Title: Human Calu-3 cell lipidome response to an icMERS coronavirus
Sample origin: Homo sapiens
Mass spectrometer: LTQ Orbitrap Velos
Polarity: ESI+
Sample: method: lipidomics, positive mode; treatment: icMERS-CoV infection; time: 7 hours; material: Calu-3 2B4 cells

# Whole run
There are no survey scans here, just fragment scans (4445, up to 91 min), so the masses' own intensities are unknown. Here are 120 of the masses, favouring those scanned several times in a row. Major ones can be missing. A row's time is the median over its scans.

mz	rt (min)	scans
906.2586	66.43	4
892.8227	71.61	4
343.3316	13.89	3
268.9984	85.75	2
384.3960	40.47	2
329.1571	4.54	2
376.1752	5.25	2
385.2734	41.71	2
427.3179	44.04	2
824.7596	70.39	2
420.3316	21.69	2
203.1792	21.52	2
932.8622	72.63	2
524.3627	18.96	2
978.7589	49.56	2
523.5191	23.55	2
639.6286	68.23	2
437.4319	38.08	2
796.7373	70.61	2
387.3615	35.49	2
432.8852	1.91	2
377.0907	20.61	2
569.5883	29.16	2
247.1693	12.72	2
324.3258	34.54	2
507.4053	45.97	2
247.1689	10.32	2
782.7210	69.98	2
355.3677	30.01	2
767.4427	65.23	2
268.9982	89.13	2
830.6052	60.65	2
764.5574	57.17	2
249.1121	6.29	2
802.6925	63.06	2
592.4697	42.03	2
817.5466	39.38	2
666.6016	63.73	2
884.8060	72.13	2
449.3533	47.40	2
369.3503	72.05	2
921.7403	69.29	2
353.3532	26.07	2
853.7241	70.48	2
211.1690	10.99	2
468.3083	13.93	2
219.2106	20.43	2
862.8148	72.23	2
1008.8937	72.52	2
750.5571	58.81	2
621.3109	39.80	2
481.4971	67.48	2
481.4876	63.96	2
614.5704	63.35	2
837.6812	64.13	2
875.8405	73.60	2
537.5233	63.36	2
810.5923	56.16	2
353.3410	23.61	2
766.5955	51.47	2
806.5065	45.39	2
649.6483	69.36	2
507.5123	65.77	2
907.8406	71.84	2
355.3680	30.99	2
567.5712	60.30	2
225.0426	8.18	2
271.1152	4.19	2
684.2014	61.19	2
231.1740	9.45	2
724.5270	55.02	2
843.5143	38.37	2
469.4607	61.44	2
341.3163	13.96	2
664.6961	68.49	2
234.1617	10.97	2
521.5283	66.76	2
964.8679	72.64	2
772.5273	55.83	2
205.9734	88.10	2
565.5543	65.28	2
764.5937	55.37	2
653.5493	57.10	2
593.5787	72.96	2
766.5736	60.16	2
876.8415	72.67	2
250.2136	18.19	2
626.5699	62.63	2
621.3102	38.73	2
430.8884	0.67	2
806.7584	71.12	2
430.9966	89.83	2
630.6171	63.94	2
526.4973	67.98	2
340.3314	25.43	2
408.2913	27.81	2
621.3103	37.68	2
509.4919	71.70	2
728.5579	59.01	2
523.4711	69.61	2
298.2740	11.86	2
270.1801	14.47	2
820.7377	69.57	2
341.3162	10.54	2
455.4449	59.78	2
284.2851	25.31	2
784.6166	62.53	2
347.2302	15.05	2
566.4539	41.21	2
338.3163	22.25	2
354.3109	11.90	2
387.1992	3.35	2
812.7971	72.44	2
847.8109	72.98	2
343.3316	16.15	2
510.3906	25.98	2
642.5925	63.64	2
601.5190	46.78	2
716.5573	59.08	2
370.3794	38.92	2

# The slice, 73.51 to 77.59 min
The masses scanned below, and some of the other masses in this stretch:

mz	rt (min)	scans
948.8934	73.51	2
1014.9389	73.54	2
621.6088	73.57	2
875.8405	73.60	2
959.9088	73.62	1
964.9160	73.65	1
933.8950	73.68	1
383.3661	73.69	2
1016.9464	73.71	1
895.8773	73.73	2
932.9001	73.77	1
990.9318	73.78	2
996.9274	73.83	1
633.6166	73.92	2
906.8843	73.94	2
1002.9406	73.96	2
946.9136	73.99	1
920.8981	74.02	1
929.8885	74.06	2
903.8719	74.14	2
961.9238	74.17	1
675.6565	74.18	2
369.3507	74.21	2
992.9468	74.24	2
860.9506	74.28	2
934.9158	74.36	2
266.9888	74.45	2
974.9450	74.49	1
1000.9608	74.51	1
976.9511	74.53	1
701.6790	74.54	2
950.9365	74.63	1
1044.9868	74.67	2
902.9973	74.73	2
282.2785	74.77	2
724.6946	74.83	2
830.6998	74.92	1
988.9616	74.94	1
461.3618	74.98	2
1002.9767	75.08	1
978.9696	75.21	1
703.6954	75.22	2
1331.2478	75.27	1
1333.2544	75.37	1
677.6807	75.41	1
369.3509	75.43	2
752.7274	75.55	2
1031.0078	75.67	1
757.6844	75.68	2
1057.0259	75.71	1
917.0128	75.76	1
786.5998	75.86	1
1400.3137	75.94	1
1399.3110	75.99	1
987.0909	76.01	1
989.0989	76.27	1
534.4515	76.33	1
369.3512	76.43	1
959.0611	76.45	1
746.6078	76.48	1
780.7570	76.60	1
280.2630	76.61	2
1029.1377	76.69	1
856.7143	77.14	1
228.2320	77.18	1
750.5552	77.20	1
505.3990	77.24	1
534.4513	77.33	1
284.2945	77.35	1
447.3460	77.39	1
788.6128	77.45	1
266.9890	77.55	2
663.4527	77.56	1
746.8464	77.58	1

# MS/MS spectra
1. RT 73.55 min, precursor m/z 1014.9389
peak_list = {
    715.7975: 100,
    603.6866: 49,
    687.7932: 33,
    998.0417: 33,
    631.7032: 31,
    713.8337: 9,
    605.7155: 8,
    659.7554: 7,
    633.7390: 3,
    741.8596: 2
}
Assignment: Tentative composition C65H124NO6+.

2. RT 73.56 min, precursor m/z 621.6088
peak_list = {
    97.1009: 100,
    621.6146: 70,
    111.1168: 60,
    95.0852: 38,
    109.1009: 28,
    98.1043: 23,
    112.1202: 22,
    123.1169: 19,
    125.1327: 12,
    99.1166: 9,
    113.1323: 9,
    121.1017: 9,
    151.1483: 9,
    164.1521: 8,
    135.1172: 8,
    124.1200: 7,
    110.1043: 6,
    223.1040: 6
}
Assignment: Low-mass fragments fit 123.1169 C9H15+, 111.1168 C8H15+, 109.1009 C8H13+, 97.1009 C7H13+, 95.0852 C7H11+. No formula scored well. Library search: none.

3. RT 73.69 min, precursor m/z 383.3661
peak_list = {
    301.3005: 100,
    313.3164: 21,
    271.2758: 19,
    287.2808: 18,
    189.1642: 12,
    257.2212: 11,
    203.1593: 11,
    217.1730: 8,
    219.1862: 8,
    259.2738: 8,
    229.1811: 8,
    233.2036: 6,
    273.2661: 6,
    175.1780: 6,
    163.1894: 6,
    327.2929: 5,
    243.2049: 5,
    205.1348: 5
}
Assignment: Tentative composition C28H47+. This scan alone may not settle the call. Much of the strong signal is not assigned to this ion.

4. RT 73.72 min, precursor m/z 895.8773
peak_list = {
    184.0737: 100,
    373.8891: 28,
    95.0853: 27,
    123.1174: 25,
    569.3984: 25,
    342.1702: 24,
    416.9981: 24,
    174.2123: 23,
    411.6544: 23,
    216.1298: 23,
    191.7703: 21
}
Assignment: Low-mass fragments fit 123.1174 C9H15+, 95.0853 C7H11+. No formula scored well. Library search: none.

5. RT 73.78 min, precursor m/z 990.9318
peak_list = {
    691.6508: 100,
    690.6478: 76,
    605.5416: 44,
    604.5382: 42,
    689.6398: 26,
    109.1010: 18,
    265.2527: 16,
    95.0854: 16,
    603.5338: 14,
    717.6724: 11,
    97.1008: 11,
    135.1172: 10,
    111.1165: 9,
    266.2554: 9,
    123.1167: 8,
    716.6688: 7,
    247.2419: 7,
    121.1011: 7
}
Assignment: Tentative composition C63H122NO6+. The selected precursor is its M+2 isotope peak.

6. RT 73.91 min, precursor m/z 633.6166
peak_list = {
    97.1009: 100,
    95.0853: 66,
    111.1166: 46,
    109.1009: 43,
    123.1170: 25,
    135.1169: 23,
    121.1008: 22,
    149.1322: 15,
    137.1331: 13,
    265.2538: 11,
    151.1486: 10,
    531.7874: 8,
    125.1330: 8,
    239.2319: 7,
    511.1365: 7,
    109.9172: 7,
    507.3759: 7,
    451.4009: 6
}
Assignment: Tentative formulas, best first: C42H81O3+, score 0.89. If right, neutral C42H80O3, [M+H]+. Under C42H81O3+: assigned product ions: 97.1009 C7H13+, 95.0853 C7H11+. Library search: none.

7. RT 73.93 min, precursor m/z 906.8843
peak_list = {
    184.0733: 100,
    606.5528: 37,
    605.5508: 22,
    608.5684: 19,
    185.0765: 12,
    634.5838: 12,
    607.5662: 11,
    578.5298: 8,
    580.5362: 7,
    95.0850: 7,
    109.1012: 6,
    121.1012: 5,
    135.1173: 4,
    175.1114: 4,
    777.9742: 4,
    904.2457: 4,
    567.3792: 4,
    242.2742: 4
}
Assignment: Low-mass fragments fit 109.1012 C8H13+, 95.0850 C7H11+. No formula scored well. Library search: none.

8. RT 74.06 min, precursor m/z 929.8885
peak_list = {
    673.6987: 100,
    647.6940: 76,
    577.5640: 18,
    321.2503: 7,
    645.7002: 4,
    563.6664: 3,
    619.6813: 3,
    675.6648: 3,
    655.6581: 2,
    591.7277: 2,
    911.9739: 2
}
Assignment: Tentative composition C61H117O5+. Another ion of the same compound would help confirm this. Much of the strong signal is not assigned to this ion.

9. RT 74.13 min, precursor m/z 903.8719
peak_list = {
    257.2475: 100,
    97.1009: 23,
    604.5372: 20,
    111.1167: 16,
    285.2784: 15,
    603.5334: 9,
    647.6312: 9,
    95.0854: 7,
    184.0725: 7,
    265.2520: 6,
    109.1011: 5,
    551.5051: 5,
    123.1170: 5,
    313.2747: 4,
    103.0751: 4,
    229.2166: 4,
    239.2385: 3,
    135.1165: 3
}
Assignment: Peaks explained: 285.2784 C18H37O2+, 257.2475 C16H33O2+, 111.1167 C8H15+, 97.1009 C7H13+. Tentative composition C59H115O5+.

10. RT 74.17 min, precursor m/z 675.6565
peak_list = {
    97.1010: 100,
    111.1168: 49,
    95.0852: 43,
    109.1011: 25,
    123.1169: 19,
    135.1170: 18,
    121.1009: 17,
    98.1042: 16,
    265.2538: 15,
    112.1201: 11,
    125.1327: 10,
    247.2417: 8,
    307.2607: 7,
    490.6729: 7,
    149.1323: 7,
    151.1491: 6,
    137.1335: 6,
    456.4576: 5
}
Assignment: Low-mass fragments fit 123.1169 C9H15+, 111.1168 C8H15+, 109.1011 C8H13+, 97.1010 C7H13+, 95.0852 C7H11+. No formula scored well. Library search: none.

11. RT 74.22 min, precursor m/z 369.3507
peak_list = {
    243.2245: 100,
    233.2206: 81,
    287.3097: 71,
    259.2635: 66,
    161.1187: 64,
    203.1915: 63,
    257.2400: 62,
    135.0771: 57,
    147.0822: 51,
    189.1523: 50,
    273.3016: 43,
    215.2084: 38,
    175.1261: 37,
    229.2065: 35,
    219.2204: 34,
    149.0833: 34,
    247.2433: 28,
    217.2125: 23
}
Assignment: The ion is C27H45+. This scan alone may not settle the call. Much of the strong signal is not assigned to this ion.

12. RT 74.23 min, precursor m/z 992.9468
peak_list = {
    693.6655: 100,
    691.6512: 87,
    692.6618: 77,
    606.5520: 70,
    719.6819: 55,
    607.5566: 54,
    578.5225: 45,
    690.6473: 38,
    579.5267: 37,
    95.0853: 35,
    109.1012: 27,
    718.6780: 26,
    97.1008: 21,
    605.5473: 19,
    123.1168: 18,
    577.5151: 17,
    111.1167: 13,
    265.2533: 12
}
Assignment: Tentative composition C63H124NO6+. The selected precursor is its M+2 isotope peak.

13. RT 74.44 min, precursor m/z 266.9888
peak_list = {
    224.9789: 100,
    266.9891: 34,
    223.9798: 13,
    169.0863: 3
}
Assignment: Reads as inorganic or metal-containing ion.

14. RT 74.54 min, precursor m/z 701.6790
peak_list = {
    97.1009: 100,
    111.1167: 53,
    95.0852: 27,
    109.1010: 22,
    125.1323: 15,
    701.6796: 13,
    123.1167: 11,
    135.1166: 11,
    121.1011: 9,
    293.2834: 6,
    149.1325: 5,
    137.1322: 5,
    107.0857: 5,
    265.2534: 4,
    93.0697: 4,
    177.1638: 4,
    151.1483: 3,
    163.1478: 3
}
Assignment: Tentative formulas, best first: C47H89O3+, score 0.89. If right, neutral C47H88O3, [M+H]+. Under C47H89O3+: fragments: 125.1323 C9H17+, 123.1167 C9H15+, 111.1167 C8H15+, 109.1010 C8H13+, 97.1009 C7H13+, 95.0852 C7H11+. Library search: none.

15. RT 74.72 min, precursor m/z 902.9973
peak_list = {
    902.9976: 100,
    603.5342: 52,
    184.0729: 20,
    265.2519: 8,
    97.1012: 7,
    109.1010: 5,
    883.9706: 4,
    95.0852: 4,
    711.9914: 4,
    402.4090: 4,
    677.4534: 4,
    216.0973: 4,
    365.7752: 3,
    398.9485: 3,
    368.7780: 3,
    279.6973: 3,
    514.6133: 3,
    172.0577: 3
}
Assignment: Low-mass fragments fit 109.1010 C8H13+, 97.1012 C7H13+, 95.0852 C7H11+. No formula scored well. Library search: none.

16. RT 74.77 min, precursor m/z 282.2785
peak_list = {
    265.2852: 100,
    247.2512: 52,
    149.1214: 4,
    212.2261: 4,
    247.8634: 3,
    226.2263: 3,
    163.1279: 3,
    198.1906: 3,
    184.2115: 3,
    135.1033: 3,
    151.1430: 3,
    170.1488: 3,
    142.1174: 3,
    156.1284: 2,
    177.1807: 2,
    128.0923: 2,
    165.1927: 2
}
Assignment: Tentative composition C18H36NO+. Much of the strong signal is not assigned to this ion.

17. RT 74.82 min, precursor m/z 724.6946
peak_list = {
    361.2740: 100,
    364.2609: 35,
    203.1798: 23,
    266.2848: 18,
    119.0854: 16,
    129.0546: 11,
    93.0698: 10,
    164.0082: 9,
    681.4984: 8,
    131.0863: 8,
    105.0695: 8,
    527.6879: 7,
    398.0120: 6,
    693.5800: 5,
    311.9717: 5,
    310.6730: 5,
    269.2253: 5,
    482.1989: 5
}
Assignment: Tentative composition C49H90NO2+. This scan alone may not settle the call.

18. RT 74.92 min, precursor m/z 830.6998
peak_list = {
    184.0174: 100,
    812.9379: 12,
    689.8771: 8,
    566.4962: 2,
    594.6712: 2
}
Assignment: Tentative composition C48H97NO7P+. This scan alone may not settle the call.

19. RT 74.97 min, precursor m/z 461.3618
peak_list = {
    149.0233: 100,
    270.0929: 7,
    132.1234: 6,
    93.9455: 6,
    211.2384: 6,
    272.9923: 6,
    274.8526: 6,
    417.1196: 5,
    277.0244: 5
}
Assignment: Tentative composition C29H49O4+. Class: Benzene and substituted derivatives.
Possible structures for C29H48O4 [M+H]+ (probability):
- 1-O-decyl 2-O-undecyl benzene-1,2-dicarboxylate, CCCCCCCCCCCOC(=O)c1ccccc1C(=O)OCCCCCCCCCC: 17%
- 1-O-decyl 2-O-(9-methyldecyl) benzene-1,2-dicarboxylate, CCCCCCCCCCOC(=O)c1ccccc1C(=O)OCCCCCCCCC(C)C: 6%
- 1-O-hexadecyl 2-O-(3-methylbutyl) benzene-1,2-dicarboxylate, CCCCCCCCCCCCCCCCOC(=O)c1ccccc1C(=O)OCCC(C)C: 5%
- CCCCCCCCCCCCCCOC(=O)c1ccccc1C(=O)OC(C)CCC(C)C: 4%
- 2-O-(8-methylnonyl) 1-O-undecyl benzene-1,2-dicarboxylate, CCCCCCCCCCCOC(=O)c1ccccc1C(=O)OCCCCCCCC(C)C: 4%
- something else: 64%

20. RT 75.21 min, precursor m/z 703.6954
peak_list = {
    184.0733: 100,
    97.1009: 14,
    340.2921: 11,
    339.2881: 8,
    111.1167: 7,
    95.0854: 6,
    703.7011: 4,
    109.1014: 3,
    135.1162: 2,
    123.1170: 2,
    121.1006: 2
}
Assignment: Low-mass fragments fit 111.1167 C8H15+, 97.1009 C7H13+, 95.0854 C7H11+. No formula scored well. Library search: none.

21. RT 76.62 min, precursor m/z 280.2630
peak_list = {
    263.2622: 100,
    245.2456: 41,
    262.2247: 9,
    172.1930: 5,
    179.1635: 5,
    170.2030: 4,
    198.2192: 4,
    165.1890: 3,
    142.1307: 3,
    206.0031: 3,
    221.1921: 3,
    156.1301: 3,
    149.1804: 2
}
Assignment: The ion is C18H34NO+. This scan alone may not settle the call.

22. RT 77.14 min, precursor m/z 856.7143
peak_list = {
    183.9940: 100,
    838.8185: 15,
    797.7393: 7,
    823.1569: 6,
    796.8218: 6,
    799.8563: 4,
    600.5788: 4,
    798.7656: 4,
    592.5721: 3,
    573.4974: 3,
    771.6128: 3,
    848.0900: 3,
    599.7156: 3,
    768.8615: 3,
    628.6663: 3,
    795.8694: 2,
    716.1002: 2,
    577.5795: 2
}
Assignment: Tentative composition C50H99NO7P+. This scan alone may not settle the call.

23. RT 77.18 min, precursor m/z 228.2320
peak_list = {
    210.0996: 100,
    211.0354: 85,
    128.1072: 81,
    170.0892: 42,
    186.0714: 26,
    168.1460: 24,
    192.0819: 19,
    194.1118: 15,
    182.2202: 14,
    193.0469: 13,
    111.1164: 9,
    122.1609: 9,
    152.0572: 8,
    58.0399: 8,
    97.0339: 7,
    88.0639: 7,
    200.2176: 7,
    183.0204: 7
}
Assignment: Tentative composition C14H30NO+.

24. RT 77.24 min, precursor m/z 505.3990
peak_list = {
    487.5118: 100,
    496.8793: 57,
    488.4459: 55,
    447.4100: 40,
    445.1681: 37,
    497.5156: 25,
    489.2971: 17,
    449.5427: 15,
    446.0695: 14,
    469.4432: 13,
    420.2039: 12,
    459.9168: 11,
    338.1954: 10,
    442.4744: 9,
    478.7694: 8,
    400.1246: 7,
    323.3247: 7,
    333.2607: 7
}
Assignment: Tentative composition C30H53N2O4+. This scan alone may not settle the call.

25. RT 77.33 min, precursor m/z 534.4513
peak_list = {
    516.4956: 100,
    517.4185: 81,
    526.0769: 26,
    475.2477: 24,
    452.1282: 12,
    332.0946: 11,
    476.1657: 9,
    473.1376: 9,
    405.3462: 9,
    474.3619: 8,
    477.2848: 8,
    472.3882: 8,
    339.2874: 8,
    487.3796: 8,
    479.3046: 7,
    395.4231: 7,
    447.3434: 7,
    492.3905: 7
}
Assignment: Tentative composition C33H60NO4+.

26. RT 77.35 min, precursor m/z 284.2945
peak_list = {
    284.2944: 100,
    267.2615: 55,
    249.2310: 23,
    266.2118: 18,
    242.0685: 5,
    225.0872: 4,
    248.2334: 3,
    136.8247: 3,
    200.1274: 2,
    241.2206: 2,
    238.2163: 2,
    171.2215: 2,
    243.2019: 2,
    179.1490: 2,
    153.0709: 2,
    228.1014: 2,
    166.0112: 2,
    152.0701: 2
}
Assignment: Tentative composition C18H38NO+.

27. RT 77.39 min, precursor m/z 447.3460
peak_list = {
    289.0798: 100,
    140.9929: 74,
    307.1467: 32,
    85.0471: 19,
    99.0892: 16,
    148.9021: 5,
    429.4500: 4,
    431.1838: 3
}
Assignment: Tentative composition C28H47O4+. This scan alone may not settle the call. Much of the strong signal is not assigned to this ion.

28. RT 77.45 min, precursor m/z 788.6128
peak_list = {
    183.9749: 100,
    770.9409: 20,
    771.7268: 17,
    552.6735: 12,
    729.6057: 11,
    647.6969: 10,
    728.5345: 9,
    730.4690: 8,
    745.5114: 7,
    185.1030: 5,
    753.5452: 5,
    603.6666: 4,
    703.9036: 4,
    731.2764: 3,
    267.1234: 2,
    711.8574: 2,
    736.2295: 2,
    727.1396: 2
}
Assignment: Tentative composition C44H87NO8P+. This scan alone may not settle the call.

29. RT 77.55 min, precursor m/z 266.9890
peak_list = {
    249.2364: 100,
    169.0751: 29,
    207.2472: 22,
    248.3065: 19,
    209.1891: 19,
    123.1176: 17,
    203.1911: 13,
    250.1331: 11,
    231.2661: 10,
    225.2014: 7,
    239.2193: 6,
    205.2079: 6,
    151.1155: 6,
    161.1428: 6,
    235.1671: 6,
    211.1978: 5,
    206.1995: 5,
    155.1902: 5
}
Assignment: Reads as inorganic or metal-containing ion. This scan alone may not settle the call.

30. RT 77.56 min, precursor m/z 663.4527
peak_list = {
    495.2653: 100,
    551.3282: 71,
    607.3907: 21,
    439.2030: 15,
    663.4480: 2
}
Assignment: Mass differences fit C4H8 to 607.3907. Fragments: 607.3907 C38H56O4P+, 551.3282 C34H48O4P+, 495.2653 C30H40O4P+, 439.2030 C26H32O4P+. Tentatively Tris(2,4-di-tert-butylphenyl)phosphate, CC(C)(C)c1ccc(OP(=O)(Oc2ccc(C(C)(C)C)cc2C(C)(C)C)Oc2ccc(C(C)(C)C)cc2C(C)(C)C)c(C(C)(C)C)c1 (C42H63O4P, [M+H]+). Class: Organic phosphoric acids and derivatives.
Possible structures for C42H63O4P [M+H]+ (probability):
- Tris(2,4-di-tert-butylphenyl)phosphate, CC(C)(C)c1ccc(OP(=O)(Oc2ccc(C(C)(C)C)cc2C(C)(C)C)Oc2ccc(C(C)(C)C)cc2C(C)(C)C)c(C(C)(C)C)c1: 54%
- tris(3,5-ditert-butylphenyl) phosphate, CC(C)(C)c1cc(OP(=O)(Oc2cc(C(C)(C)C)cc(C(C)(C)C)c2)Oc2cc(C(C)(C)C)cc(C(C)(C)C)c2)cc(C(C)(C)C)c1: 4%
- something else: 42%

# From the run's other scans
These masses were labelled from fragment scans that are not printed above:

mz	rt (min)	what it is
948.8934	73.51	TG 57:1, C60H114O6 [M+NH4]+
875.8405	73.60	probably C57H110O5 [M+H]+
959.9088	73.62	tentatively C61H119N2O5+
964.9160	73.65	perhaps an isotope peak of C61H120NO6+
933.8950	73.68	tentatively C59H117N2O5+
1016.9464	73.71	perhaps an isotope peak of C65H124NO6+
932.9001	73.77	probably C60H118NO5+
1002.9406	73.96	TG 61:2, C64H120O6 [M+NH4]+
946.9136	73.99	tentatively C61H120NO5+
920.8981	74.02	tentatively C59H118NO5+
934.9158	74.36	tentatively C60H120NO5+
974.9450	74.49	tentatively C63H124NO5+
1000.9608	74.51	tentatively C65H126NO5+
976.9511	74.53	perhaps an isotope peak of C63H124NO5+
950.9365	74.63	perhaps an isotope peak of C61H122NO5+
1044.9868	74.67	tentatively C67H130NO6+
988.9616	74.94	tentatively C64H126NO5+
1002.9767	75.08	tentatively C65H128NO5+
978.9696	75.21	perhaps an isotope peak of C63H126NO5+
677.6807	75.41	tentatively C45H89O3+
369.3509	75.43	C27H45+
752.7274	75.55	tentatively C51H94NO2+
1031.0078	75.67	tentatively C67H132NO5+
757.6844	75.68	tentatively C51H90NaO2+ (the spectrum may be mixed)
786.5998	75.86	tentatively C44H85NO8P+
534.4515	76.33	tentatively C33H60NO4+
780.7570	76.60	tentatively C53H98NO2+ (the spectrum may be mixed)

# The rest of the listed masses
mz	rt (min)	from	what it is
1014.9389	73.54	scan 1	tentatively C65H124NO6+
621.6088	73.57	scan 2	unknown
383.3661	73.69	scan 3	tentatively C28H47+ (the spectrum may be mixed)
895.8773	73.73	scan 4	unknown
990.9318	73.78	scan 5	perhaps an isotope peak of C63H122NO6+
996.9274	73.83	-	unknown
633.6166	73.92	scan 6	unknown
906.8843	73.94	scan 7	unknown
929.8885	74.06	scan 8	tentatively C61H117O5+ (the spectrum may be mixed)
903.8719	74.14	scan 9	tentatively C59H115O5+
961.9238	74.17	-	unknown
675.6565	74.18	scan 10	unknown
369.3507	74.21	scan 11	probably C27H45+ (the spectrum may be mixed)
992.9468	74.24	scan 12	perhaps an isotope peak of C63H124NO6+
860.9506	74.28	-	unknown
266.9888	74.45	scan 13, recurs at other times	probably an inorganic or metal-containing ion (perhaps background, or a peak's tail)
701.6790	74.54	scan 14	unknown
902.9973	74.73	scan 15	unknown
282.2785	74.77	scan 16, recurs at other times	tentatively C18H36NO+ (the spectrum may be mixed) (perhaps background, or a peak's tail)
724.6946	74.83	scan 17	tentatively C49H90NO2+
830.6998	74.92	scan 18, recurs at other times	tentatively C48H97NO7P+ (perhaps background, or a peak's tail)
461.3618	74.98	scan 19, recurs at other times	tentatively C29H49O4+ (perhaps background, or a peak's tail)
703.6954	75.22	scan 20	unknown
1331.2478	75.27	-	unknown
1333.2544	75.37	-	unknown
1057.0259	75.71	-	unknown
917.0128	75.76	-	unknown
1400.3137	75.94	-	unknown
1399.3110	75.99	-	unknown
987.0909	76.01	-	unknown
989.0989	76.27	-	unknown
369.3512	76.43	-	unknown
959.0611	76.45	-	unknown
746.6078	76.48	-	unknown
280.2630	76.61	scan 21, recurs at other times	probably C18H34NO+ (perhaps background, or a peak's tail)
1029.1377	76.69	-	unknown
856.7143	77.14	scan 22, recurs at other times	tentatively C50H99NO7P+ (perhaps background, or a peak's tail)
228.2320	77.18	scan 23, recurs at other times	tentatively C14H30NO+ (perhaps background, or a peak's tail)
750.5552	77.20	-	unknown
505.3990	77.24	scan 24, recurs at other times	tentatively C30H53N2O4+ (perhaps background, or a peak's tail)
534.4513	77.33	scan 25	tentatively C33H60NO4+
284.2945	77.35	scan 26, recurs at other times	tentatively C18H38NO+ (perhaps background, or a peak's tail)
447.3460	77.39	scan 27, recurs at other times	tentatively C28H47O4+ (the spectrum may be mixed) (perhaps background, or a peak's tail)
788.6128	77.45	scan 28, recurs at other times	tentatively C44H87NO8P+ (perhaps background, or a peak's tail)
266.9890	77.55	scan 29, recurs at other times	probably an inorganic or metal-containing ion (perhaps background, or a peak's tail)
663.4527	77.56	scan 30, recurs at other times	tentatively Tris(2,4-di-tert-butylphenyl)phosphate, C42H63O4P [M+H]+, usually a lab contaminant (perhaps background, or a peak's tail)
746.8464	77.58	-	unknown